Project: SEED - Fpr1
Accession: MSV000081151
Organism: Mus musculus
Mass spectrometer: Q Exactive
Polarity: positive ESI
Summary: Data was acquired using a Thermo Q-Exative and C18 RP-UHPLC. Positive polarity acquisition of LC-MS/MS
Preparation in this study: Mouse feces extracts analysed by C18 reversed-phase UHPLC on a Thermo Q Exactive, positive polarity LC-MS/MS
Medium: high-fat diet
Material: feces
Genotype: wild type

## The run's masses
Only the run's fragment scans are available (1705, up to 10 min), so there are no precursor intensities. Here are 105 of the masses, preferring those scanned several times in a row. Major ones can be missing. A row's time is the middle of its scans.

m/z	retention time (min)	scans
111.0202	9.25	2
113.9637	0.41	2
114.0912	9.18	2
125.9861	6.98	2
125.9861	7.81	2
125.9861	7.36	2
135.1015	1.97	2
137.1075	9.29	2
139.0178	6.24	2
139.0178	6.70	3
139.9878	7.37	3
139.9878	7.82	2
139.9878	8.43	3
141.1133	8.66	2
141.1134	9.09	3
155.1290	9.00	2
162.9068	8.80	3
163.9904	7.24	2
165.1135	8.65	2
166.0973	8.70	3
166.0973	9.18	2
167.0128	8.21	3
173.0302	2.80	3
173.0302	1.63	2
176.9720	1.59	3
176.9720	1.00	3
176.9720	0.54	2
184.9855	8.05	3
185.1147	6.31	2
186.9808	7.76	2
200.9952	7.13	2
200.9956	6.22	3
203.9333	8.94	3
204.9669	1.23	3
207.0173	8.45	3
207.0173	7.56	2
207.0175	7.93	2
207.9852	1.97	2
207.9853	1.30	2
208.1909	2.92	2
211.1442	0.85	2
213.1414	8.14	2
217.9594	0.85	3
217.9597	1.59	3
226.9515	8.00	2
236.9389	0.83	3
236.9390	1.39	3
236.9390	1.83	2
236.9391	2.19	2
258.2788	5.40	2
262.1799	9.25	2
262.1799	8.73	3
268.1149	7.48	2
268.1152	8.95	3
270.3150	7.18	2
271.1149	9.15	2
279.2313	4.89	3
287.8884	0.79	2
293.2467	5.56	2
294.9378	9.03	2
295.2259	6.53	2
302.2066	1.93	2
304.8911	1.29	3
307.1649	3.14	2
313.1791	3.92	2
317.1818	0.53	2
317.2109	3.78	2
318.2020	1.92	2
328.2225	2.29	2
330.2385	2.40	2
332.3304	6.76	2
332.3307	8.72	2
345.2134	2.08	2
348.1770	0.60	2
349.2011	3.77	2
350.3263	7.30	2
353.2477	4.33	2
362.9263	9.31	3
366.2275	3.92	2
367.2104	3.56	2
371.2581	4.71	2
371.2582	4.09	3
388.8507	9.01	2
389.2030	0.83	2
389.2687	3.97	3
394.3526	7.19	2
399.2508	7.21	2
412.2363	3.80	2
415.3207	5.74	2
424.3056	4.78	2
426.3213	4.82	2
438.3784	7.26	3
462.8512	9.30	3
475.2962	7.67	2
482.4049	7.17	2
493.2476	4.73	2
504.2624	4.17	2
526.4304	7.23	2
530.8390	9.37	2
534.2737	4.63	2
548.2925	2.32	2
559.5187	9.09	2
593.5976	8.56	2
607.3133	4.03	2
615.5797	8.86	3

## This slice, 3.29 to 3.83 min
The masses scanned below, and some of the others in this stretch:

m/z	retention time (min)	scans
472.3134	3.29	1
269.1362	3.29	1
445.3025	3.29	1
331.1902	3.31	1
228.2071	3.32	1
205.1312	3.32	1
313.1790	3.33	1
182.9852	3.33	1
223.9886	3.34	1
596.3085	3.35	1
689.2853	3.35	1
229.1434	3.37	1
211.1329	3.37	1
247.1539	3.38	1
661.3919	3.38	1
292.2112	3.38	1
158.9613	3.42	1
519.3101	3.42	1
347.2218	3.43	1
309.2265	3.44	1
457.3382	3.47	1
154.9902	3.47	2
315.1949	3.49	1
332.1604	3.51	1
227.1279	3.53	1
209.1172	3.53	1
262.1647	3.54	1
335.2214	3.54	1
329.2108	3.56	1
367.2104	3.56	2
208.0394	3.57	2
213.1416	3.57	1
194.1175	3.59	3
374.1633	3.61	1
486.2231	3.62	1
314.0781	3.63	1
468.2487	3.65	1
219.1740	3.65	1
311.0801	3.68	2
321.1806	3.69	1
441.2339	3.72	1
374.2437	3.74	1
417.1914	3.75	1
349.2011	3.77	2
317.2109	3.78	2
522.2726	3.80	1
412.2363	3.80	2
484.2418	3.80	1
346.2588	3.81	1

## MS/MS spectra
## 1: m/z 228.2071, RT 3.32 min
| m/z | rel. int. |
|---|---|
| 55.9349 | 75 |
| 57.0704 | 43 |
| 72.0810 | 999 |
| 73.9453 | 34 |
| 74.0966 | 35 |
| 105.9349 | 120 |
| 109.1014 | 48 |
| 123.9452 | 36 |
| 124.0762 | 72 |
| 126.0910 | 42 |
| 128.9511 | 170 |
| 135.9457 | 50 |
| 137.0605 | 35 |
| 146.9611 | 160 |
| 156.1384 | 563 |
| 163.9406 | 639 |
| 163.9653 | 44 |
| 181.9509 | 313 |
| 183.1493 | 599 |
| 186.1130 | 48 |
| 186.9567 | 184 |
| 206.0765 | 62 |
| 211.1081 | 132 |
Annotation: Tentative composition C12H26N3O+. This scan alone may not settle the call. (p = 0.90).
Fragment ions: 57.0704 C4H9+ | 72.0810 C4H10N+ | 109.1014 C8H13+ | 124.0762 C7H10NO+ | 126.0910 C7H12NO+ | 156.1384 C9H18NO+ loss of C3H8N2 | 183.1493 C10H19N2O+ loss of C2H7N

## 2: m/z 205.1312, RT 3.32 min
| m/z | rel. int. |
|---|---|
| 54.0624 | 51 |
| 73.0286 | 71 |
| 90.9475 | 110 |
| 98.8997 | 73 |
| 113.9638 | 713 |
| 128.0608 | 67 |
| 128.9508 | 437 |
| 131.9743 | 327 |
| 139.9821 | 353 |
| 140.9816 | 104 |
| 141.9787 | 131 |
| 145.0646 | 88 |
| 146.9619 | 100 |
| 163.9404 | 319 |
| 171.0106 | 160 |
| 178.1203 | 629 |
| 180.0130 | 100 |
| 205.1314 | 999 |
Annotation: Tentative composition C10H18N2NaO+. Some main peaks are unassigned, so the spectrum may be mixed.

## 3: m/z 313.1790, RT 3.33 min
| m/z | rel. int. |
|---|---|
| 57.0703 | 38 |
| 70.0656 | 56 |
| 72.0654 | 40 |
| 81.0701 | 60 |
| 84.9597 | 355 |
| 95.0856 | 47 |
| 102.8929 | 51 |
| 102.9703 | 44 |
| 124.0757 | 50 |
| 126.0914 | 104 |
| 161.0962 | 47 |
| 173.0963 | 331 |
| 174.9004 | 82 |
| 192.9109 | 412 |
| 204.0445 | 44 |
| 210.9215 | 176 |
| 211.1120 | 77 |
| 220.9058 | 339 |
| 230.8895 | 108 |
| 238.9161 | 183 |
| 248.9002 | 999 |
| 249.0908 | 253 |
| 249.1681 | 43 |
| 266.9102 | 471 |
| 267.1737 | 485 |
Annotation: The ion is C20H25O3+. This scan alone may not settle the call. Some main peaks are unassigned, so the spectrum may be mixed.

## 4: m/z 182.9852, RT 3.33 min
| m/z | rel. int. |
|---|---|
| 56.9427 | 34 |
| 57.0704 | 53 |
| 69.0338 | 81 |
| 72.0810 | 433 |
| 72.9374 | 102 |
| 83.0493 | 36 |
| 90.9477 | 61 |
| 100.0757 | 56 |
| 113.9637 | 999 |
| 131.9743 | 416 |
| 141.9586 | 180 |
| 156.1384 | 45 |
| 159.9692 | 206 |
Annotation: Probably not a sample metabolite as such: iron adduct ion, FeC5H7N2O2+. (p = 0.82)

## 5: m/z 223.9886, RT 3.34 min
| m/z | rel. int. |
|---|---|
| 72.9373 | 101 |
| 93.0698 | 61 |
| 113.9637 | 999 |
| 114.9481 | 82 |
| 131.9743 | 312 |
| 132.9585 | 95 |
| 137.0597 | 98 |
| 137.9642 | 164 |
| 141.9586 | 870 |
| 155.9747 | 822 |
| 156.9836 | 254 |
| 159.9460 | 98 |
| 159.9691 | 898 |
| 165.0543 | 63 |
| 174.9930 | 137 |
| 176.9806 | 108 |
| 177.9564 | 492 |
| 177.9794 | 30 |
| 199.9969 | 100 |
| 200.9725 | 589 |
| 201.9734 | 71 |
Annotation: Likely inorganic or metal-containing ion. (p = 0.80)

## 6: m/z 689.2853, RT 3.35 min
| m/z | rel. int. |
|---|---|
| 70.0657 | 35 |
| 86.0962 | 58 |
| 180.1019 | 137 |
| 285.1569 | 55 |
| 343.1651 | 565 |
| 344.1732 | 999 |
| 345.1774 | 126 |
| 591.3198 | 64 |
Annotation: Fragments with one fitting formula: 86.0962 C5H12N+. Formula candidates: C41H41N2O8+ 0.11; C33H45N4O10S+ 0.09.

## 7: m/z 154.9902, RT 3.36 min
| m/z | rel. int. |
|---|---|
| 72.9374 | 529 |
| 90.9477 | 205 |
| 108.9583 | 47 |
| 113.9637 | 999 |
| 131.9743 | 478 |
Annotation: Likely inorganic or metal-containing ion. (p = 0.80)

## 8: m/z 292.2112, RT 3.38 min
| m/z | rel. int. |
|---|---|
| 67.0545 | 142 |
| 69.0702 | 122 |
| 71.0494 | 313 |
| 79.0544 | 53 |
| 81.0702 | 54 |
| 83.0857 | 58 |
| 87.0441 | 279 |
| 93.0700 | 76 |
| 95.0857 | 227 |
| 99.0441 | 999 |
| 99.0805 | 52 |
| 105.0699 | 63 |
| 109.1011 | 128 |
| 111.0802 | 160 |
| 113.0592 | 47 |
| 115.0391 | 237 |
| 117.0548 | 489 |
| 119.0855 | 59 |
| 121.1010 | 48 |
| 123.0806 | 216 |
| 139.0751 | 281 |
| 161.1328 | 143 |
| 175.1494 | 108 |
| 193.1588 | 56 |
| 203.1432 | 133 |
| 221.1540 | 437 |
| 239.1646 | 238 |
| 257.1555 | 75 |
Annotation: Tentatively the lipid FA 14:1;O3 (C14H26O5, [M+NH4]+). (p = 0.71).
Fragment ions: 67.0545 C5H7+ | 69.0702 C5H9+ | 71.0494 C4H7O+ | 79.0544 C6H7+ | 81.0702 C6H9+ | 83.0857 C6H11+ | 87.0441 C4H7O2+ | 93.0700 C7H9+ | 95.0857 C7H11+ | 99.0441 C5H7O2+ | 99.0805 C6H11O+ | 105.0699 C8H9+ | 109.1011 C8H13+ | 111.0802 C7H11O+ | 113.0592 C6H9O2+ | 115.0391 C5H7O3+ | 117.0548 C5H9O3+ | 119.0855 C9H11+ | 121.1010 C9H13+ | 123.0806 C8H11O+ | 139.0751 C8H11O2+ | 161.1328 C12H17+ | 193.1588 C13H21O+ | 203.1432 C14H19O+ | 221.1540 C14H21O2+ | 239.1646 C14H23O3+ loss of 2 H2O + NH3

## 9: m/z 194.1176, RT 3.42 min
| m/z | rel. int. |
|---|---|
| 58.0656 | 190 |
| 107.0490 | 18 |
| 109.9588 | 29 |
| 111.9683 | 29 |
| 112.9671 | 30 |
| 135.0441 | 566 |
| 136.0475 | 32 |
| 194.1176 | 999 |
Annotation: [M]+ of C11H16NO2; best candidate, uncertain: (4-carboxyphenyl)methyl-trimethylazanium, C[N+](C)(C)Cc1ccc(C(=O)O)cc1. (p = 0.57).
Fragment ions: 58.0656 C3H8N+ | 135.0441 C8H7O2+ loss of C3H9N | 194.1176 precursor
Ranked candidates for C11H16NO2 [M]+: (4-carboxyphenyl)methyl-trimethylazanium, C[N+](C)(C)Cc1ccc(C(=O)O)cc1: 57% | (3-carboxyphenyl)methyl-trimethylazanium, C[N+](C)(C)Cc1cccc(C(=O)O)c1: 6% | none of these: 37%

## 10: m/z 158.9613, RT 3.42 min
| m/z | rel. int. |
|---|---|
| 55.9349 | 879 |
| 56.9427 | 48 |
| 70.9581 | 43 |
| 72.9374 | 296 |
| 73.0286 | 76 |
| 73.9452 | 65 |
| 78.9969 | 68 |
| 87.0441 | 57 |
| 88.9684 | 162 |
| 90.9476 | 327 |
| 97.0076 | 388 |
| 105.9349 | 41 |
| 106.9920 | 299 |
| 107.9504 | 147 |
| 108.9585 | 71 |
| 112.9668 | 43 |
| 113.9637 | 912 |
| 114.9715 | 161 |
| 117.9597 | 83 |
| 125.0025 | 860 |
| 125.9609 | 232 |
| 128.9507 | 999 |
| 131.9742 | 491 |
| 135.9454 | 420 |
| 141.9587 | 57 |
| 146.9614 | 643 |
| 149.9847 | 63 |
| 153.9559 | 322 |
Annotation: Likely salt cluster ion. (p = 0.80)

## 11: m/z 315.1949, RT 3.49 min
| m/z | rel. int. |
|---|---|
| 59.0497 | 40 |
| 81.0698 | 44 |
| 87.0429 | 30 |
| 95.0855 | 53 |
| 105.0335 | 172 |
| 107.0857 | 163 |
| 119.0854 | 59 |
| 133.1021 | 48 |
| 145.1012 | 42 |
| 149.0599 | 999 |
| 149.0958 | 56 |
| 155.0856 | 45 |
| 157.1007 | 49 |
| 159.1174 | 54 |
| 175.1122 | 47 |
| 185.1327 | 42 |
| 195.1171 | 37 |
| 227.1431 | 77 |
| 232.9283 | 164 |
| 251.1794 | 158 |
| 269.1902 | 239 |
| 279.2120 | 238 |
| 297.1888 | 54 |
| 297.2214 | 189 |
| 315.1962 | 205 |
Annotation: [M+H]+ of C20H26O3; a weak lead is CC(C)c1ccc2c(c1)C(=O)CC1C(C)(C(=O)O)CCCC21C or something close to it. (p = 0.65).
Fragment ions: 59.0497 C3H7O+ | 81.0698 C6H9+ | 95.0855 C7H11+ | 105.0335 C7H5O+ | 107.0857 C8H11+ | 119.0854 C9H11+ | 133.1021 C10H13+ | 145.1012 C11H13+ | 149.0599 C9H9O2+ | 149.0958 C10H13O+ | 155.0856 C12H11+ | 157.1007 C12H13+ | 159.1174 C12H15+ | 175.1122 C12H15O+ | 185.1327 C14H17+ | 227.1431 C16H19O+ loss of C4H8O2 | 251.1794 C19H23+ loss of CH2O2 + H2O | 269.1902 C19H25O+ loss of CH2O2 | 315.1962 precursor
Ranked candidates: CC(C)c1ccc2c(c1)C(=O)CC1C(C)(C(=O)O)CCCC21C as [M+H]+: 22% | CC(C)(O)c1ccc2c(c1)C(O)CC1C(C)(C(=O)O)CCCC21C as [M+H-H2O]+: 13% | 12-Oxograndiflorenic acid, C=C1CC23CCC4C(C)(C(=O)O)CCCC4(C)C2=CC(=O)C1C3 as [M+H]+: 7% | CC(C)(O)c1cc(O)c2c(c1)CCC1C(C)(C(=O)O)CCCC21C as [M+H-H2O]+: 6% | none of these: 52%

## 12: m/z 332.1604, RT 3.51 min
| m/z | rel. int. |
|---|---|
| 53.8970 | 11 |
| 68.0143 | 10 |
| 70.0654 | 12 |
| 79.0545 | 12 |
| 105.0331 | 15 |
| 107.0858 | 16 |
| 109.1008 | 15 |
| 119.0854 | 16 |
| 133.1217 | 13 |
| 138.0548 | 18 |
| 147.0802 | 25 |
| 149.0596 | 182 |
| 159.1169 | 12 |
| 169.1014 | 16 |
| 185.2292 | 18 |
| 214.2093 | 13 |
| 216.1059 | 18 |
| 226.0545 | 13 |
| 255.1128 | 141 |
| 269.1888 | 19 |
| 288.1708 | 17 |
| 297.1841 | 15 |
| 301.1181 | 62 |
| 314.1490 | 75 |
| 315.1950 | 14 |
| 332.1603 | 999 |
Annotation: Ion C17H22N3O4+, likely [M+H]+ of C17H21N3O4; structure open. (p = 0.75).
Fragment ions: 70.0654 C4H8N+ | 79.0545 C6H7+ | 105.0331 C7H5O+ | 107.0858 C8H11+ | 109.1008 C8H13+ | 119.0854 C9H11+ | 133.1217 C7H17O2+ | 138.0548 C7H8NO2+ | 147.0802 C10H11O+ | 149.0596 C9H9O2+ | 159.1169 C12H15+ | 169.1014 C13H13+ | 255.1128 C15H15N2O2+ loss of C2H7NO2 | 288.1708 C16H22N3O2+ loss of CO2 | 301.1181 C16H17N2O4+ loss of CH5N | 314.1490 C17H20N3O3+ loss of H2O | 332.1603 precursor

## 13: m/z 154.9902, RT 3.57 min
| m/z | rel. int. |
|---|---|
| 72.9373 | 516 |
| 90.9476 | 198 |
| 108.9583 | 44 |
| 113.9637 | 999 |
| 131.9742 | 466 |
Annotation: Likely inorganic or metal-containing ion. (p = 0.80)

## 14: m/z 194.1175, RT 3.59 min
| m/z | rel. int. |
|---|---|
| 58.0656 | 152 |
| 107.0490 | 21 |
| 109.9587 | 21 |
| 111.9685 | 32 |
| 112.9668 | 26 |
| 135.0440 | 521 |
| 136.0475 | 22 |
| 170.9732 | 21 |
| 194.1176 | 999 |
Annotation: [M]+ of C11H16NO2; best candidate, uncertain: (4-carboxyphenyl)methyl-trimethylazanium, C[N+](C)(C)Cc1ccc(C(=O)O)cc1. (p = 0.57).
Fragment ions: 58.0656 C3H8N+ | 107.0490 C7H7O+ loss of C4H9NO | 135.0440 C8H7O2+ loss of C3H9N | 194.1176 precursor
Ranked candidates for C11H16NO2 [M]+: (4-carboxyphenyl)methyl-trimethylazanium, C[N+](C)(C)Cc1ccc(C(=O)O)cc1: 57% | (3-carboxyphenyl)methyl-trimethylazanium, C[N+](C)(C)Cc1cccc(C(=O)O)c1: 6% | none of these: 37%

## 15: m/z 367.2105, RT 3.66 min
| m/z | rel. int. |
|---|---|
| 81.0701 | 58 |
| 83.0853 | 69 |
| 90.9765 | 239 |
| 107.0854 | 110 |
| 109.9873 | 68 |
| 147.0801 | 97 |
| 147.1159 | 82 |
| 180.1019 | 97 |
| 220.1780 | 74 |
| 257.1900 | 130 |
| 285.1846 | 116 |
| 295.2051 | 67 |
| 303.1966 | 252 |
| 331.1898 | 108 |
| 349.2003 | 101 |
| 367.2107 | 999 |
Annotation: Ion C20H31O6+, likely [M+H]+ of C20H30O6; structure open. This scan alone may not settle the call. (p = 0.72).
Fragment ions: 81.0701 C6H9+ | 83.0853 C6H11+ | 107.0854 C8H11+ | 147.0801 C10H11O+ | 147.1159 C11H15+ | 257.1900 C18H25O+ | 285.1846 C19H25O2+ | 303.1966 C19H27O3+ loss of CH2O2 + H2O | 331.1898 C20H27O4+ loss of 2 H2O | 349.2003 C20H29O5+ loss of H2O | 367.2107 precursor

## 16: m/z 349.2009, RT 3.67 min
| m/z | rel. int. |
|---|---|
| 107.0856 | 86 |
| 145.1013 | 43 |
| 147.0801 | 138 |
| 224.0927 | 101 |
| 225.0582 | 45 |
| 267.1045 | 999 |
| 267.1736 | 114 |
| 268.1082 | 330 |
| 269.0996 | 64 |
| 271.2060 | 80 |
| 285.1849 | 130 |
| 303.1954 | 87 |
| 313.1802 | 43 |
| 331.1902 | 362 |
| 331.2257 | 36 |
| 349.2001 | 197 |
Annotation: Ion C20H29O5+, likely [M+H]+ of C20H28O5; structure open.

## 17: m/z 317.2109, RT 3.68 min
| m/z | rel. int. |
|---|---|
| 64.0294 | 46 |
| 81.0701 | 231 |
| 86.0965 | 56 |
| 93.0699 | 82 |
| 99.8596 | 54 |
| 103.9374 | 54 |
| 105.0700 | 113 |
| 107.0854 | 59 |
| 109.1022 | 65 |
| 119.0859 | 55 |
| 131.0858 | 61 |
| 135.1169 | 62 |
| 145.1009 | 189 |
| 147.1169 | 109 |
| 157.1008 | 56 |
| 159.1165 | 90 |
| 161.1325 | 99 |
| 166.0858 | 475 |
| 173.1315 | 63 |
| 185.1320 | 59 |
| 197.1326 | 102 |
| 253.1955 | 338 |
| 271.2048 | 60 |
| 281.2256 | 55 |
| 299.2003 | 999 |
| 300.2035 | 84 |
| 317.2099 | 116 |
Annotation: Ion C20H29O3+, likely [M+H]+ of C20H28O3; structure open. (p = 0.82).
Fragment ions: 81.0701 C6H9+ | 93.0699 C7H9+ | 105.0700 C8H9+ | 107.0854 C8H11+ | 109.1022 C8H13+ | 119.0859 C9H11+ | 131.0858 C10H11+ | 135.1169 C10H15+ | 145.1009 C11H13+ | 147.1169 C11H15+ | 157.1008 C12H13+ | 159.1165 C12H15+ | 161.1325 C12H17+ | 185.1320 C14H17+ | 197.1326 C15H17+ | 253.1955 C19H25+ loss of CH2O2 + H2O | 271.2048 C19H27O+ loss of CH2O2 | 299.2003 C20H27O2+ loss of H2O | 317.2099 precursor
Ranked candidates for C20H28O3 [M+H]+: CC12CCC(O)CC1=CCC1C2CCC23CC(=O)OC2CCC13: 20% | CC12CCC(O)CC1=CCC1C2CCC2(C)C(C(=O)O)=CCC12: 11% | CC12CCC3C(CC=C4CC(O)CCC43C)C1CC(C=O)C2=O: 8% | CC12CCC3C(CC=C4CC(OC=O)CCC43C)C1CCC2=O: 4% | none of these: 57%

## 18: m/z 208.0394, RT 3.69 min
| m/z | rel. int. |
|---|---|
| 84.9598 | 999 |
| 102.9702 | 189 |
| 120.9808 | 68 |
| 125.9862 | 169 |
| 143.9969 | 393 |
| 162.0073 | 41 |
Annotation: Probably not a sample metabolite as such: calcium adduct ion, CaC7H10N3O2+. (p = 0.80)

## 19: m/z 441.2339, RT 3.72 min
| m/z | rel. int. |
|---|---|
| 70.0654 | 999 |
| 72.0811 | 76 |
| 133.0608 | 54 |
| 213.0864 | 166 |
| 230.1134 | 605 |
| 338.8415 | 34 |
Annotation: Ion C20H33N4O7+, likely [M+H]+ of C20H32N4O7; structure open. (p = 0.98).
Fragment ions: 70.0654 C4H8N+ | 72.0811 C4H10N+ | 133.0608 C4H9N2O3+ | 213.0864 C9H13N2O4+ | 230.1134 C9H16N3O4+

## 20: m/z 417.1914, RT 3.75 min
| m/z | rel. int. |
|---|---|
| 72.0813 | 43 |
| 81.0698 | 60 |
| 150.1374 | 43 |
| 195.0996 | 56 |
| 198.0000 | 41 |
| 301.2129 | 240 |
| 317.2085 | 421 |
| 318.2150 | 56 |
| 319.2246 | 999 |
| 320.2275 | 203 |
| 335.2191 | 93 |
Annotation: Tentative composition C18H34NaO7S+. (p = 0.66).
Fragment ions: 81.0698 C6H9+ | 195.0996 C9H16NaO3+ | 319.2246 C18H32NaO3+ loss of H2O4S | 335.2191 C18H32NaO4+ loss of H2O3S
Ranked candidates for C18H34O7S [M+Na]+: 8-(3-octyloxiran-2-yl)-8-sulfooctaneperoxoic acid, CCCCCCCCC1OC1C(CCCCCCC(=O)OO)S(=O)(=O)O: 8% | 9-(3-heptyloxiran-2-yl)-9-sulfononaneperoxoic acid, CCCCCCCC1OC1C(CCCCCCCC(=O)OO)S(=O)(=O)O: 7% | 10-hydroxy-11-(3-pentyloxiran-2-yl)-9-sulfoundecanoic acid, CCCCCC1OC1CC(O)C(CCCCCCCC(=O)O)S(=O)(=O)O: 6% | none of these: 79%

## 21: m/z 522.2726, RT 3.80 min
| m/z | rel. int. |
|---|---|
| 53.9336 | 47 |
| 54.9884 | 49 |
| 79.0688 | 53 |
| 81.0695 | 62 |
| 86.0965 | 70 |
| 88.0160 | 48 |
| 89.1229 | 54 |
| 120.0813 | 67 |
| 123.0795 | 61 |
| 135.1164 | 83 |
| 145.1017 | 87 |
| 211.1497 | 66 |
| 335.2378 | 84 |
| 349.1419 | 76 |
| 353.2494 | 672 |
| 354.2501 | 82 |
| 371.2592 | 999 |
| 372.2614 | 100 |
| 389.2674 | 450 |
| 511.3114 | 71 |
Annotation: The ion is C24H44NO9S+.

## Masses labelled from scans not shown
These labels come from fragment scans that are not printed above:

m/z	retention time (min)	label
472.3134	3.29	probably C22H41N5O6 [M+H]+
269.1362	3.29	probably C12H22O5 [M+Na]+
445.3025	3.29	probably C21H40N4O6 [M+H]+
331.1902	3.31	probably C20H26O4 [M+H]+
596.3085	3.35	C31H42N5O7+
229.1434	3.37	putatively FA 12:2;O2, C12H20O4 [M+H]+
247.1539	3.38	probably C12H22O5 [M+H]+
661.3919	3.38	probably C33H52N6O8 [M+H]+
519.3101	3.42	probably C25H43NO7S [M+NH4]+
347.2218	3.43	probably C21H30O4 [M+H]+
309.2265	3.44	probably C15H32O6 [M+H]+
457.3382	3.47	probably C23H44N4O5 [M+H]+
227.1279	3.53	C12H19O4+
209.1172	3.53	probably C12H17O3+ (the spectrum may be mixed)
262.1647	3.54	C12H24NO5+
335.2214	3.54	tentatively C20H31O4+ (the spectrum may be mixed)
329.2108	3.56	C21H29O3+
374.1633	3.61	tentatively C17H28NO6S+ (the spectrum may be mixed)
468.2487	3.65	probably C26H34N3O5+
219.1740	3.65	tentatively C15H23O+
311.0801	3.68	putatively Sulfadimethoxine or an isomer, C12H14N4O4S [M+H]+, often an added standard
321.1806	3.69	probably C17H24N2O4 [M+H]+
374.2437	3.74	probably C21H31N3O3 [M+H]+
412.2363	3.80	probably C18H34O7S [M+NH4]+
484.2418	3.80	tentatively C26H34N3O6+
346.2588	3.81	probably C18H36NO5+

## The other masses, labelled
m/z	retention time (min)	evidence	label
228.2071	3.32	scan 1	tentatively C12H26N3O+
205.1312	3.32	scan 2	tentatively C10H18N2NaO+ (the spectrum may be mixed)
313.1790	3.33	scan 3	probably C20H25O3+ (the spectrum may be mixed)
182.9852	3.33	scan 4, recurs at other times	probably an iron adduct ion (perhaps background, or a peak's tail)
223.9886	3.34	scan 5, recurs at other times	probably an inorganic or metal-containing ion (perhaps background, or a peak's tail)
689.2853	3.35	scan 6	unassigned
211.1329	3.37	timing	probably [M+H-H2O]+ of the molecule that gives 229.1434 (putatively FA 12:2;O2)
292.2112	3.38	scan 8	tentatively FA 14:1;O3, C14H26O5 [M+NH4]+
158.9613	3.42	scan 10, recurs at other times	probably a salt cluster ion (perhaps background, or a peak's tail)
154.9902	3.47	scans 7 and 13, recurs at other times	probably an inorganic or metal-containing ion (perhaps background, or a peak's tail)
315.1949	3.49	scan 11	tentatively CC(C)c1ccc2c(c1)C(=O)CC1C(C)(C(=O)O)CCCC21C or an isomer, C20H26O3 [M+H]+
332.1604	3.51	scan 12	probably C17H21N3O4 [M+H]+
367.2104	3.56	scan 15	probably C20H30O6 [M+H]+
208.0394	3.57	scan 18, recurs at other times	probably a calcium adduct ion (perhaps background, or a peak's tail)
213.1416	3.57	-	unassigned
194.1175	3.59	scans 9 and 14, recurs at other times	tentatively (4-carboxyphenyl)methyl-trimethylazanium, C11H16NO2 [M]+, usually a lab contaminant (perhaps background, or a peak's tail)
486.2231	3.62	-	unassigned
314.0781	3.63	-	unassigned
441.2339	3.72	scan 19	probably C20H32N4O7 [M+H]+
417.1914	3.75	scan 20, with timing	probably [M+Na]+ of the molecule that gives 412.2363 (C18H34O7S)
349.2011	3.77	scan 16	probably C20H28O5 [M+H]+
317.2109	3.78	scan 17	probably C20H28O3 [M+H]+
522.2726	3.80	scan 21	probably C24H44NO9S+

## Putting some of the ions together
- At 3.37 min, 2 masses probably come from one molecule, putatively FA 12:2;O2 (C12H20O4): 229.1434 [M+H]+ and 211.1329 [M+H-H2O]+.
- At 3.80 min, 2 masses probably come from one molecule, C18H34O7S: 412.2363 [M+NH4]+ and 417.1914 [M+Na]+.